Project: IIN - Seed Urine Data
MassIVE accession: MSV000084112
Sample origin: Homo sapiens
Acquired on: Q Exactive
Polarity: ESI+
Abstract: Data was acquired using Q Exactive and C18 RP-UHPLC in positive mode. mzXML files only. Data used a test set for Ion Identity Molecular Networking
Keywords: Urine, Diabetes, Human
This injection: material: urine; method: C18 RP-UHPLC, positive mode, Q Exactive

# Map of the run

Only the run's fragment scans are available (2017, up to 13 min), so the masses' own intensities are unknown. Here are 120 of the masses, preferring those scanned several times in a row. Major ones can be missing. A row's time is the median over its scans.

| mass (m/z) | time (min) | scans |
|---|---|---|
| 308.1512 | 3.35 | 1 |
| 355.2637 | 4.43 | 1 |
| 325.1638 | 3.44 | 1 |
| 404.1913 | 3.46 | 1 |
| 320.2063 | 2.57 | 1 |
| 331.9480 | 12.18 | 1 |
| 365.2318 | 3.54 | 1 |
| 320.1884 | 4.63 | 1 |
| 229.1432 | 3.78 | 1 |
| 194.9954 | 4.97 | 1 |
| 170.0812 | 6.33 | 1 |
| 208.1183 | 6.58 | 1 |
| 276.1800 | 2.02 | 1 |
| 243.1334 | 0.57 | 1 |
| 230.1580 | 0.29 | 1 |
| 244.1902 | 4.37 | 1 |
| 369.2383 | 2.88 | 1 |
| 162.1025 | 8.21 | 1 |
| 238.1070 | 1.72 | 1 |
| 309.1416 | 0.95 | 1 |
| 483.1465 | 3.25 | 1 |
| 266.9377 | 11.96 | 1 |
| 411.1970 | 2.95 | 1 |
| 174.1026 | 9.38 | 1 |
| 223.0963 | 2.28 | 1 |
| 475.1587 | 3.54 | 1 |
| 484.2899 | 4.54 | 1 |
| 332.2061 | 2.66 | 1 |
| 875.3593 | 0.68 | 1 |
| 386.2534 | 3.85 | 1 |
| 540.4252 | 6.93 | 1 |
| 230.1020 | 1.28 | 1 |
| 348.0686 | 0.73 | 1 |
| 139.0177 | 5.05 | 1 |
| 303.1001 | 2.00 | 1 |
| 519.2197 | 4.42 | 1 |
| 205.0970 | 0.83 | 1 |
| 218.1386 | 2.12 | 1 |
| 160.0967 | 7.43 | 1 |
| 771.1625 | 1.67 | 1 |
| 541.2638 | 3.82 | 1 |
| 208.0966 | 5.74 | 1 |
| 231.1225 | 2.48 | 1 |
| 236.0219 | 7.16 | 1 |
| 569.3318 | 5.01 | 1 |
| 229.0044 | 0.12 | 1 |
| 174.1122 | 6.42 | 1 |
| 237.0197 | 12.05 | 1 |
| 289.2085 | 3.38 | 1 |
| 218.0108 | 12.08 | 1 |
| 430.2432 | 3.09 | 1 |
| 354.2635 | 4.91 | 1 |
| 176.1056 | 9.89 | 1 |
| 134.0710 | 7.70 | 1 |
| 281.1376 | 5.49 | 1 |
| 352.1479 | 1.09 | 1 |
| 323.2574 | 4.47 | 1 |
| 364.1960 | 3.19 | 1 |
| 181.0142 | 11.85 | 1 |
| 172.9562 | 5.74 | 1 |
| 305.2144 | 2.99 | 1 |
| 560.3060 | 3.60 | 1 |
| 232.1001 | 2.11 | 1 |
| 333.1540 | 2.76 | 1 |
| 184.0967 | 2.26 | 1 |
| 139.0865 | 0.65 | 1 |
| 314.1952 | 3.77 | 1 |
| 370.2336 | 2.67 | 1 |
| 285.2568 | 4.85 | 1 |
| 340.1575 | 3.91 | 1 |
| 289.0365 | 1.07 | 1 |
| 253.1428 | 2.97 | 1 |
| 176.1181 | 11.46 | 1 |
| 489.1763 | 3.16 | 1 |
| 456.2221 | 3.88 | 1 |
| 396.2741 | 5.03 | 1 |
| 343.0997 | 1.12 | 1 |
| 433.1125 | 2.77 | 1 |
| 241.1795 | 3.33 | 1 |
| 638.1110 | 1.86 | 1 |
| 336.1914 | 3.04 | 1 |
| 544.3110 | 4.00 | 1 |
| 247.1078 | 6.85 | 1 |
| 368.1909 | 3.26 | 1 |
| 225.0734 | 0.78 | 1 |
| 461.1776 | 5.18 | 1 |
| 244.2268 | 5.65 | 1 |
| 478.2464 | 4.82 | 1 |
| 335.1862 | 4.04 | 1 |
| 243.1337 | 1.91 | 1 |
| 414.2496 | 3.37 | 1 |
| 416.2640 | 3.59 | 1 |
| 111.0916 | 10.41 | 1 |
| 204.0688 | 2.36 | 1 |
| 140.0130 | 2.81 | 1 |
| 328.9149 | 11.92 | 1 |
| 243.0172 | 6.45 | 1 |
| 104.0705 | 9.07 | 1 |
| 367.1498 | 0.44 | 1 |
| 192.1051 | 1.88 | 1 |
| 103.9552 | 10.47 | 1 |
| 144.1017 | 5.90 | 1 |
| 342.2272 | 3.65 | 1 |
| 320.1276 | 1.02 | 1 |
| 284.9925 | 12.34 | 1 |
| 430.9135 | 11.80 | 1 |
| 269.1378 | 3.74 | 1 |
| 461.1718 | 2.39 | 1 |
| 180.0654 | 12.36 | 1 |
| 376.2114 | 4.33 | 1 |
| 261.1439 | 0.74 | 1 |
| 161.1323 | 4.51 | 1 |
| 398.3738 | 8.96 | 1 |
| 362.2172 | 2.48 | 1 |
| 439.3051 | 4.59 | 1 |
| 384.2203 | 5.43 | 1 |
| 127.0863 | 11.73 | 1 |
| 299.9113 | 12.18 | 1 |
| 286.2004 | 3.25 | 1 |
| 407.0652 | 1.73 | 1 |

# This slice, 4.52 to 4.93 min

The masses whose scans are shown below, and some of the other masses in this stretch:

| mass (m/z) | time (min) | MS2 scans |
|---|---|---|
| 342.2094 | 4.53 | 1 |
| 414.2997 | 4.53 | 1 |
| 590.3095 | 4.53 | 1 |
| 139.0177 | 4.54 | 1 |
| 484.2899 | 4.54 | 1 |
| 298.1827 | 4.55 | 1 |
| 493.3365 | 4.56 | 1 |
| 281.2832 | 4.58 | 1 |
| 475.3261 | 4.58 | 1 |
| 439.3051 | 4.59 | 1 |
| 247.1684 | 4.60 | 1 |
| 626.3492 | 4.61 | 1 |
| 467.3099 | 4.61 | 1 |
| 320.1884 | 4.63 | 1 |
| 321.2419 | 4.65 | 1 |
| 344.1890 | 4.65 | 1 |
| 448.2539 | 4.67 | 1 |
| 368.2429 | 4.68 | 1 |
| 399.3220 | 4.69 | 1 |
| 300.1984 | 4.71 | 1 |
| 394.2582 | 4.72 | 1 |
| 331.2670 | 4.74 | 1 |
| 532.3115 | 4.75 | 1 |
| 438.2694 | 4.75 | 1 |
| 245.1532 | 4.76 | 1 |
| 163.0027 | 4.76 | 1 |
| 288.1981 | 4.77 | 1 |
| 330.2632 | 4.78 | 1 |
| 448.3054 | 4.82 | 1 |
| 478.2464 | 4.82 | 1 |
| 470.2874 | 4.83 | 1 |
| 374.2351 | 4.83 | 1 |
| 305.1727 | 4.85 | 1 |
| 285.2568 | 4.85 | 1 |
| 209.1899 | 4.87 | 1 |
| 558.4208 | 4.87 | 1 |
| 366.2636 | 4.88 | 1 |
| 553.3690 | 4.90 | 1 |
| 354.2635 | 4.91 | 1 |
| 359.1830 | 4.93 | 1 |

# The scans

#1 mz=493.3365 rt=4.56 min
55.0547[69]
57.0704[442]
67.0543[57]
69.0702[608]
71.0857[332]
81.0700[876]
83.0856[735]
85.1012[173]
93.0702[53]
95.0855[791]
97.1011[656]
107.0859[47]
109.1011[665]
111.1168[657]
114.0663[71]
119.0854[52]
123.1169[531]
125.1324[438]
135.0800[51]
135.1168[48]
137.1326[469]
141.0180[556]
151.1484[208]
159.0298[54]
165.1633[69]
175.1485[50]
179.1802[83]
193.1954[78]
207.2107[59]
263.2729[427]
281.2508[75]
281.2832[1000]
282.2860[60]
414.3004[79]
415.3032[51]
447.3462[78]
Ion formula probably C25H49O9+. Confidence 0.59.
Possible structures for C25H48O9 [M+H]+ (probability):
CC(C)C(O)CCCCCCCCCCCC(OC1OC(CO)C(O)C(O)C1O)C(C)C(=O)O (0.19)
other (0.81)
Annotated peaks:
281.2832 C19H37O+
263.2729 C19H35+
207.2107 C15H27+
193.1954 C14H25+
179.1802 C13H23+
175.1485 C13H19+
165.1633 C12H21+
151.1484 C11H19+
141.0180 C6H5O4+
137.1326 C10H17+
135.1168 C10H15+
135.0800 C9H11O+
125.1324 C9H17+
123.1169 C9H15+
119.0854 C9H11+
111.1168 C8H15+
109.1011 C8H13+
107.0859 C8H11+
97.1011 C7H13+
95.0855 C7H11+
93.0702 C7H9+
85.1012 C6H13+
83.0856 C6H11+
81.0700 C6H9+
71.0857 C5H11+
69.0702 C5H9+
67.0543 C5H7+
57.0704 C4H9+
55.0547 C4H7+

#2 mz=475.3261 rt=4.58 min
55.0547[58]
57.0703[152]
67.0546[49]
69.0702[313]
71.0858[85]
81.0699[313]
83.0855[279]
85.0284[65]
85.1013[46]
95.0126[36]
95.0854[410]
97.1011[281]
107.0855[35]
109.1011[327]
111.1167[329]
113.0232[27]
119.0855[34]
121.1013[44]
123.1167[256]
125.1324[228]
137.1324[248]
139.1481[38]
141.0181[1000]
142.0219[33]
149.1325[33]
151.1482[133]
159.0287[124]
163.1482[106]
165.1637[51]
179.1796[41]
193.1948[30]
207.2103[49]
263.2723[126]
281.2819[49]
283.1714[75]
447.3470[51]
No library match. No confident formula. Low-mass fragments fit 165.1637 C12H21+, 163.1482 C12H19+, 151.1482 C11H19+, 137.1324 C10H17+, 125.1324 C9H17+, 123.1167 C9H15+, 111.1167 C8H15+, 109.1011 C8H13+, 97.1011 C7H13+, 95.0854 C7H11+, 85.0284 C4H5O2+, 83.0855 C6H11+, 81.0699 C6H9+, 71.0858 C5H11+, 69.0702 C5H9+, 57.0703 C4H9+, 55.0547 C4H7+.

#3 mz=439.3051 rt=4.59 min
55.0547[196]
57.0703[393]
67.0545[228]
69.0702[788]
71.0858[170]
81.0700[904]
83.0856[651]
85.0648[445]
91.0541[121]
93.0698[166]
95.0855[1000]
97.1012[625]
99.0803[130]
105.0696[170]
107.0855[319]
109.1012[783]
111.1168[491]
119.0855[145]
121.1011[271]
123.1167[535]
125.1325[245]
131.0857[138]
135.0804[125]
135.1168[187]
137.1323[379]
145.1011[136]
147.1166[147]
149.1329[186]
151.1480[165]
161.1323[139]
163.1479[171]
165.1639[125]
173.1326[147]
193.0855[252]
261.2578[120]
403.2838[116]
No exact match. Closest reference: FA 20:2;O ([M+H-H2O]+ 307.2632), shifted by +132.0423 (+C5H8O4). That gives C25H43O6+. The formula is firmer than the structure.
Annotated peaks:
403.2838 C25H39O4+ loss of 2 H2O
173.1326 C13H17+
165.1639 C12H21+
161.1323 C12H17+
151.1480 C11H19+
149.1329 C11H17+
147.1166 C11H15+
145.1011 C11H13+
137.1323 C10H17+
135.1168 C10H15+
131.0857 C10H11+
123.1167 C9H15+
121.1011 C9H13+
119.0855 C9H11+
111.1168 C8H15+
109.1012 C8H13+
107.0855 C8H11+
97.1012 C7H13+
95.0855 C7H11+
93.0698 C7H9+
91.0541 C7H7+
85.0648 C5H9O+
83.0856 C6H11+
81.0700 C6H9+
71.0858 C5H11+
69.0702 C5H9+
67.0545 C5H7+
57.0703 C4H9+
55.0547 C4H7+

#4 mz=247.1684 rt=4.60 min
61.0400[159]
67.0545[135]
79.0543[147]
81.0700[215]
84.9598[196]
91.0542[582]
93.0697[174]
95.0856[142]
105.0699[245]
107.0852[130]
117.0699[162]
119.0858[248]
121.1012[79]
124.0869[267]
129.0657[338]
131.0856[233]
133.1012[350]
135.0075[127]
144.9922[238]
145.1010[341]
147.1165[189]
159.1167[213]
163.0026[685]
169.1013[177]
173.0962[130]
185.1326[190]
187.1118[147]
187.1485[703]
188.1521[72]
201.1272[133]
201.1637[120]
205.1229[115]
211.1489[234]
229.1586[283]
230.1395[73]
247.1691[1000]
The ion is C16H23O2+. Confidence 1.00.
Annotated peaks:
247.1691 precursor
229.1586 C16H21O+ loss of H2O
211.1489 C16H19+ loss of 2 H2O
205.1229 C13H17O2+ loss of C3H6
201.1637 C15H21+ loss of CH2O2
201.1272 C14H17O+ loss of C2H6O
187.1485 C14H19+ loss of C2H4O2
187.1118 C13H15O+ loss of C3H8O
185.1326 C14H17+ loss of C2H6O2
173.0962 C12H13O+ loss of C4H10O
169.1013 C13H13+
159.1167 C12H15+ loss of C4H8O2
147.1165 C11H15+ loss of C5H8O2
145.1010 C11H13+ loss of C5H10O2
133.1012 C10H13+ loss of C6H10O2
131.0856 C10H11+ loss of C6H12O2
121.1012 C9H13+ loss of C7H10O2
119.0858 C9H11+ loss of C7H12O2
117.0699 C9H9+ loss of C7H14O2
107.0852 C8H11+ loss of C8H12O2
105.0699 C8H9+ loss of C8H14O2
95.0856 C7H11+ loss of C9H12O2
93.0697 C7H9+ loss of C9H14O2
91.0542 C7H7+ loss of C9H16O2
81.0700 C6H9+ loss of C10H14O2
79.0543 C6H7+ loss of C10H16O2
67.0545 C5H7+ loss of C11H16O2

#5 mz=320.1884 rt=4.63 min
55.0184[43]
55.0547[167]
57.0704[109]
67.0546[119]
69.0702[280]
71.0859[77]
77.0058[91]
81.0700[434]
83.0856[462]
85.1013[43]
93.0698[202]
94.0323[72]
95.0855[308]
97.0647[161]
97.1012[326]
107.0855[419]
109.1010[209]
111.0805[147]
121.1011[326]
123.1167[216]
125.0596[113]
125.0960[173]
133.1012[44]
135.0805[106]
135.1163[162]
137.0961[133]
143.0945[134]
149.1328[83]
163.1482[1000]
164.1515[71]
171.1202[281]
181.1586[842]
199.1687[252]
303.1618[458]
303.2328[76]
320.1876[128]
Ion C15H30NO4S+, likely [M+H]+ of C15H29NO4S; structure open. Confidence 0.96. Likely class: Carboxylic acids and derivatives.
Possible structures for C15H29NO4S [M+H]+ (probability):
CCCCCCCCCC(CC(=O)O)SCC(N)C(=O)O (in silico) (0.18)
other (0.82)
Annotated peaks:
320.1876 precursor
303.1618 C15H27O4S+ loss of NH3
199.1687 C12H23O2+ loss of C3H7NO2S
181.1586 C12H21O+ loss of C3H9NO3S
171.1202 C10H19S+ loss of C5H11NO4
163.1482 C12H19+
149.1328 C11H17+
137.0961 C9H13O+
135.1163 C10H15+
135.0805 C9H11O+
133.1012 C10H13+
125.0960 C8H13O+ loss of C7H17NO3S
125.0596 C7H9O2+
123.1167 C9H15+ loss of C6H15NO4S
121.1011 C9H13+
111.0805 C7H11O+
109.1010 C8H13+
107.0855 C8H11+
97.1012 C7H13+
97.0647 C6H9O+
95.0855 C7H11+
94.0323 C2H8NOS+
93.0698 C7H9+
85.1013 C6H13+
83.0856 C6H11+
81.0700 C6H9+
77.0058 C2H5OS+
71.0859 C5H11+
69.0702 C5H9+
67.0546 C5H7+
57.0704 C4H9+
55.0547 C4H7+
55.0184 C3H3O+

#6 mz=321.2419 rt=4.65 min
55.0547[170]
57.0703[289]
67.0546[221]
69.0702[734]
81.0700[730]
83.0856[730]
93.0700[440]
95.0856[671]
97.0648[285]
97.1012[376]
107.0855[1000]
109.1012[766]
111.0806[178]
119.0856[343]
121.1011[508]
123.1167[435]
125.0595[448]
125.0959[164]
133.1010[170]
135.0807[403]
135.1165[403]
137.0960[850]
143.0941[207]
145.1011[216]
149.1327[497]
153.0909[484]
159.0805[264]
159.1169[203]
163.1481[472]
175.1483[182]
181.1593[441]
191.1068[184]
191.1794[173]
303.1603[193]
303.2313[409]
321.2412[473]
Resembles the [M+H]+ spectrum of FA 18:4 (m/z 277.2162); the precursor differs by +C2H4O. Likely C20H32O3, observed as [M+H]+. Treat the relationship as a lead only.
Annotated peaks:
321.2412 precursor
303.2313 C20H31O2+ loss of H2O
175.1483 C13H19+ loss of C7H14O3
163.1481 C12H19+ loss of C8H14O3
159.1169 C12H15+ loss of C8H18O3
153.0909 C9H13O2+ loss of C11H20O
149.1327 C11H17+ loss of C9H16O3
145.1011 C11H13+ loss of C9H20O3
137.0960 C9H13O+ loss of C11H20O2
135.1165 C10H15+ loss of C10H18O3
135.0807 C9H11O+ loss of C11H22O2
133.1010 C10H13+ loss of C10H20O3
125.0959 C8H13O+ loss of C12H20O2
125.0595 C7H9O2+ loss of C13H24O
123.1167 C9H15+ loss of C11H18O3
121.1011 C9H13+
119.0856 C9H11+
111.0806 C7H11O+
109.1012 C8H13+
107.0855 C8H11+
97.1012 C7H13+
95.0856 C7H11+
93.0700 C7H9+
83.0856 C6H11+
81.0700 C6H9+
69.0702 C5H9+
67.0546 C5H7+
57.0703 C4H9+
55.0547 C4H7+

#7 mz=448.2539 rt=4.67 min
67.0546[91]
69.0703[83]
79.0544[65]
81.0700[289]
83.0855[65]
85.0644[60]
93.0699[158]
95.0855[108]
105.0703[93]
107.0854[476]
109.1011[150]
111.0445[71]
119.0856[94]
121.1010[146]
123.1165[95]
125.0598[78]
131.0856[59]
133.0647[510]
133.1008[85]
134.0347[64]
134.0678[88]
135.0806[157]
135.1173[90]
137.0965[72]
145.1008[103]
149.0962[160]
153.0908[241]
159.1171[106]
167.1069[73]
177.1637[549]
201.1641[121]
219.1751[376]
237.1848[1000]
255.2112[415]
Ion C21H38NO9+, likely [M+NH4]+ of C21H34O9; structure open. Confidence 0.71.
Annotated peaks:
255.2112 C19H27+
237.1848 C15H25O2+
219.1751 C15H23O+
201.1641 C15H21+
177.1637 C13H21+
167.1069 C10H15O2+
159.1171 C12H15+
153.0908 C9H13O2+
149.0962 C10H13O+
145.1008 C11H13+
137.0965 C9H13O+
135.1173 C10H15+
135.0806 C9H11O+
133.1008 C10H13+
133.0647 C9H9O+
131.0856 C10H11+
125.0598 C7H9O2+
123.1165 C9H15+
121.1010 C9H13+
119.0856 C9H11+
111.0445 C6H7O2+
109.1011 C8H13+
107.0854 C8H11+
105.0703 C8H9+
95.0855 C7H11+
93.0699 C7H9+
85.0644 C5H9O+
83.0855 C6H11+
81.0700 C6H9+
79.0544 C6H7+
69.0703 C5H9+
67.0546 C5H7+

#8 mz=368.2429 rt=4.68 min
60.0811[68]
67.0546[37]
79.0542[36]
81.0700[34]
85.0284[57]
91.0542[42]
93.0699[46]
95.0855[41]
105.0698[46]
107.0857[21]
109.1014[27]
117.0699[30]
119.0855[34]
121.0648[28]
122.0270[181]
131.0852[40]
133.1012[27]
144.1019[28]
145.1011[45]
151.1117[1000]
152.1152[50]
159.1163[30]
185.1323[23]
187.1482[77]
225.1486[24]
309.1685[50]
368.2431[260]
The ion is C20H34NO5+. Confidence 0.98.
Annotated peaks:
368.2431 precursor
309.1685 C17H25O5+ loss of C3H9N
187.1482 C14H19+ loss of C6H15NO5
151.1117 C10H15O+
145.1011 C11H13+
105.0698 C8H9+
95.0855 C7H11+
93.0699 C7H9+
91.0542 C7H7+
85.0284 C4H5O2+
60.0811 C3H10N+

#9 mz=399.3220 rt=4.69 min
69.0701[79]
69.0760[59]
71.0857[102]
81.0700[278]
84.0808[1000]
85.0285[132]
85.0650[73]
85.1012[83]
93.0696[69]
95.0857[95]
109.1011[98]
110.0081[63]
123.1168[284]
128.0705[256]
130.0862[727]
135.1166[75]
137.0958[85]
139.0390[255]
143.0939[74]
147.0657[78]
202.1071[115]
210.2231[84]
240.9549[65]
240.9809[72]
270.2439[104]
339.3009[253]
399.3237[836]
Ion C22H43N2O4+, likely [M+H]+ of C22H42N2O4; structure open. Confidence 0.71. Likely class: Carboxylic acids and derivatives.
Possible structures for C22H42N2O4 [M+H]+ (probability):
2-(butanoylamino)-6-(dodecanoylamino)hexanoic acid, CCCCCCCCCCCC(=O)NCCCCC(NC(=O)CCC)C(=O)O (0.20)
2,6-bis(octanoylamino)hexanoic acid, CCCCCCCC(=O)NCCCCC(NC(=O)CCCCCCC)C(=O)O (0.05)
CCCCCCCCC(=O)CCCCCCC(=O)NC(CCCCN)C(=O)O (in silico) (0.05)
CCCCCCCCCC(=O)CCCCCC(=O)NC(CCCCN)C(=O)O (in silico) (0.03)
other (0.67)
Annotated peaks:
399.3237 precursor
339.3009 C20H39N2O2+ loss of C2H4O2
270.2439 C16H32NO2+ loss of C6H11NO2
202.1071 C9H16NO4+ loss of C13H27N
147.0657 C6H11O4+
139.0390 C7H7O3+
137.0958 C9H13O+
135.1166 C10H15+
130.0862 C6H12NO2+
128.0705 C6H10NO2+
123.1168 C9H15+
109.1011 C8H13+
95.0857 C7H11+
93.0696 C7H9+
85.1012 C6H13+
85.0650 C5H9O+
85.0285 C4H5O2+
84.0808 C5H10N+
81.0700 C6H9+
71.0857 C5H11+
69.0701 C5H9+

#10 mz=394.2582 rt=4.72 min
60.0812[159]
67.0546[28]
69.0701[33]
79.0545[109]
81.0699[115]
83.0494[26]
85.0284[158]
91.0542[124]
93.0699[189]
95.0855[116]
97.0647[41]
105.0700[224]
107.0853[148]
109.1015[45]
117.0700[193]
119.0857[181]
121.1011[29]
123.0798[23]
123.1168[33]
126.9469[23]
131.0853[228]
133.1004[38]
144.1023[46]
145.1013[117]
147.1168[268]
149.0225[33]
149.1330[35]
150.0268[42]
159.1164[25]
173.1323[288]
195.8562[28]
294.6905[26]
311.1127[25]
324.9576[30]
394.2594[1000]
Fragments are those of a acylcarnitine. Mass fits CAR 15:4;O, C22H35NO5, as [M+H]+. Only the carbons, unsaturation and extra oxygens of the chain are known.
Annotated peaks:
394.2594 precursor
173.1323 C13H17+
159.1164 C12H15+
149.1330 C11H17+
149.0225 C8H5O3+
147.1168 C11H15+
145.1013 C11H13+
144.1023 C7H14NO2+
133.1004 C10H13+
131.0853 C10H11+
123.1168 C9H15+
123.0798 C8H11O+
121.1011 C9H13+
119.0857 C9H11+
117.0700 C9H9+
109.1015 C8H13+
107.0853 C8H11+
105.0700 C8H9+
97.0647 C6H9O+
95.0855 C7H11+
93.0699 C7H9+
91.0542 C7H7+
85.0284 C4H5O2+
83.0494 C5H7O+
81.0699 C6H9+
79.0545 C6H7+
69.0701 C5H9+
67.0546 C5H7+
60.0812 C3H10N+

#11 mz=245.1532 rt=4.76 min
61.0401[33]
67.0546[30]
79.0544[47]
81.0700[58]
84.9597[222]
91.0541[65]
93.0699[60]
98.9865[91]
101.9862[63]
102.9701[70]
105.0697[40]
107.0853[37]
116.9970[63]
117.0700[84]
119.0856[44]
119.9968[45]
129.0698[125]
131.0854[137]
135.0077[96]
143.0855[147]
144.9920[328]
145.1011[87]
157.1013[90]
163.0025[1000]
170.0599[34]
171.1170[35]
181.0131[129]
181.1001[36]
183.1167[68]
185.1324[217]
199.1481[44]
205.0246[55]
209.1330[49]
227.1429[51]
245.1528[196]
Ion formula probably C16H21O2+. Another ion of the same compound would help confirm this. Some main peaks are unassigned, so the spectrum may be mixed.

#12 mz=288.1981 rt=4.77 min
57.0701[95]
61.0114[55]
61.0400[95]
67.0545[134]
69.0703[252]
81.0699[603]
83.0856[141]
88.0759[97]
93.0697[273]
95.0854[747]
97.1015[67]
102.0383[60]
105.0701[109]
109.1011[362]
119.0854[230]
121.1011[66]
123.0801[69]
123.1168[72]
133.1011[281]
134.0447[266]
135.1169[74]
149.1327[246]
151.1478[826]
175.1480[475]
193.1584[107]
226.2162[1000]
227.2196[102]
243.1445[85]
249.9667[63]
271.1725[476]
Ion formula probably C15H30NO2S+. Confidence 0.63.
Annotated peaks:
271.1725 C15H27O2S+ loss of NH3
226.2162 C14H28NO+ loss of CH2OS
193.1584 C13H21O+
175.1480 C13H19+
151.1478 C11H19+ loss of C4H11NO2S
149.1327 C11H17+
135.1169 C10H15+
133.1011 C10H13+
123.1168 C9H15+ loss of C6H15NO2S
123.0801 C8H11O+
121.1011 C9H13+
119.0854 C9H11+
109.1011 C8H13+ loss of C7H17NO2S
105.0701 C8H9+
97.1015 C7H13+ loss of C8H17NO2S
95.0854 C7H11+ loss of C8H19NO2S
93.0697 C7H9+
88.0759 C4H10NO+
83.0856 C6H11+
81.0699 C6H9+
69.0703 C5H9+
67.0545 C5H7+
61.0114 C2H5S+
57.0701 C4H9+

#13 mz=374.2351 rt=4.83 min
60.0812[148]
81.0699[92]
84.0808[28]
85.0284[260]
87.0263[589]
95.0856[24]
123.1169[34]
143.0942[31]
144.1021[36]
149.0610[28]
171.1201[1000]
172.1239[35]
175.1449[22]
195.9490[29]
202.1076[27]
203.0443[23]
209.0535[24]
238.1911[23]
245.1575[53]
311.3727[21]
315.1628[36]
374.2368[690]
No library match. Tentative formulas, best first: C19H36NO4S+ 0.81. Top candidate: [M+H]+ of C19H35NO4S. Assuming C19H36NO4S+: fragment formulas: 245.1575 C13H25O2S+, 171.1201 C10H19S+, 87.0263 C4H7S+, 85.0284 C4H5O2+, 81.0699 C6H9+, 60.0812 C3H10N+.

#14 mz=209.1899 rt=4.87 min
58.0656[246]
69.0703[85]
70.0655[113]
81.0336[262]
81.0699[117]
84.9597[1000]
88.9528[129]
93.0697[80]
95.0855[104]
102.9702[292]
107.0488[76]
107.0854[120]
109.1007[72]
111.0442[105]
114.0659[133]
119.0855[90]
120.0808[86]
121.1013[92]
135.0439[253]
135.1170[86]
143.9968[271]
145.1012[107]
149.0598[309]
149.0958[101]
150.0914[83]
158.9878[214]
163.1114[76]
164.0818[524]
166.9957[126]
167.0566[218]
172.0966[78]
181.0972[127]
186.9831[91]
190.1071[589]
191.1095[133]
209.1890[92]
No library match. No confident formula. Low-mass fragments fit 135.1170 C10H15+, 121.1013 C9H13+, 109.1007 C8H13+, 107.0854 C8H11+, 95.0855 C7H11+, 93.0697 C7H9+, 81.0699 C6H9+, 81.0336 C5H5O+, 69.0703 C5H9+.

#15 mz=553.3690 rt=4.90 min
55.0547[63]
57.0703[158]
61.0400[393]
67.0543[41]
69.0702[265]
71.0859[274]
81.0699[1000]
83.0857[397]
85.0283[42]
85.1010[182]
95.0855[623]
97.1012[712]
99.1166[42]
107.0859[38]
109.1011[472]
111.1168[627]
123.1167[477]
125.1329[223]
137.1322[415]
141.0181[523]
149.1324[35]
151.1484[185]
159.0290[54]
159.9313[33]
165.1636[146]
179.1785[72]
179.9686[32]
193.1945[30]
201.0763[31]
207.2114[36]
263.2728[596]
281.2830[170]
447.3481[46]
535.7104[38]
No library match. Tentative formulas, best first: C26H53N2O10+ 0.22. Low-mass fragments fit 165.1636 C12H21+, 151.1484 C11H19+, 137.1322 C10H17+, 125.1329 C9H17+, 123.1167 C9H15+, 111.1168 C8H15+, 109.1011 C8H13+, 97.1012 C7H13+, 95.0855 C7H11+, 85.1010 C6H13+, 83.0857 C6H11+, 81.0699 C6H9+, 71.0859 C5H11+, 69.0702 C5H9+, 57.0703 C4H9+, 55.0547 C4H7+.

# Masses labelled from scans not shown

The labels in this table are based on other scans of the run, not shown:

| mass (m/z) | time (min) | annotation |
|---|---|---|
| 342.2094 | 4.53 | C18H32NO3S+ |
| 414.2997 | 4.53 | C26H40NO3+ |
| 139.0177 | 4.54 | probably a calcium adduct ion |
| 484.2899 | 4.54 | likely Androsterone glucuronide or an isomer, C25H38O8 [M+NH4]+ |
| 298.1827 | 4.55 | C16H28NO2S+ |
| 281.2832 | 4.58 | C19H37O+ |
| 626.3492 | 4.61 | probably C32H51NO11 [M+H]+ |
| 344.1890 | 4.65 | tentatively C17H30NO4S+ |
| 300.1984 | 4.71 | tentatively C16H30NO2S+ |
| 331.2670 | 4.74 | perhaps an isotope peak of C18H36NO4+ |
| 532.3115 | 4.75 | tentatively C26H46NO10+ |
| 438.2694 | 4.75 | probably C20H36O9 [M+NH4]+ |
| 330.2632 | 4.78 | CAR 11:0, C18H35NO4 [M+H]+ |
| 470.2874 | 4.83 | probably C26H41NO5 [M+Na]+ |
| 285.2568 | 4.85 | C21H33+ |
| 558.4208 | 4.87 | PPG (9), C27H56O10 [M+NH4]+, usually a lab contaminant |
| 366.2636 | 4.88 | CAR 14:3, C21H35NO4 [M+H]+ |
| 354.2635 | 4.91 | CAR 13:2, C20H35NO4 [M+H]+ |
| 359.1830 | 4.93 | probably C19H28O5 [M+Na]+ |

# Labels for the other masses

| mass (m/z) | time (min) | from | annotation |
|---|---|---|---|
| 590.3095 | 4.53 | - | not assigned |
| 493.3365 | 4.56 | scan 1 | tentatively C25H49O9+ |
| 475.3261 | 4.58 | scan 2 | not assigned |
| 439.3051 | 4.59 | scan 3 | C25H43O6+ |
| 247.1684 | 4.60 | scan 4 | C16H23O2+ |
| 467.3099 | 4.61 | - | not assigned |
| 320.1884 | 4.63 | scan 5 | probably C15H29NO4S [M+H]+ |
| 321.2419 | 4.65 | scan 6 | probably C20H32O3 [M+H]+ |
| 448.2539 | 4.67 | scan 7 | probably C21H34O9 [M+NH4]+ |
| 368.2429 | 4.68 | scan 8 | C20H34NO5+ |
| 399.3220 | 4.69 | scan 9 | probably C22H42N2O4 [M+H]+ |
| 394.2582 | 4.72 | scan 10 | CAR 15:4;O, C22H35NO5 [M+H]+ |
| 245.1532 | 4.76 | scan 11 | tentatively C16H21O2+ (the spectrum may be mixed) |
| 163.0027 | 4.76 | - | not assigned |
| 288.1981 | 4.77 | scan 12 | tentatively C15H30NO2S+ |
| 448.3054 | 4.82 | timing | probably [M+H]+ of the molecule that gives 470.2874 (C26H41NO5) |
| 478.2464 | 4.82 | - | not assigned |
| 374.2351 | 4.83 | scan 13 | not assigned |
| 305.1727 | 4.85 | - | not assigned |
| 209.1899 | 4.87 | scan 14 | not assigned |
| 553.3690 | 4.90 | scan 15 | not assigned |

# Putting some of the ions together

- At 4.83 min, 2 masses probably come from one molecule, C26H41NO5: 470.2874 [M+Na]+ and 448.3054 [M+H]+.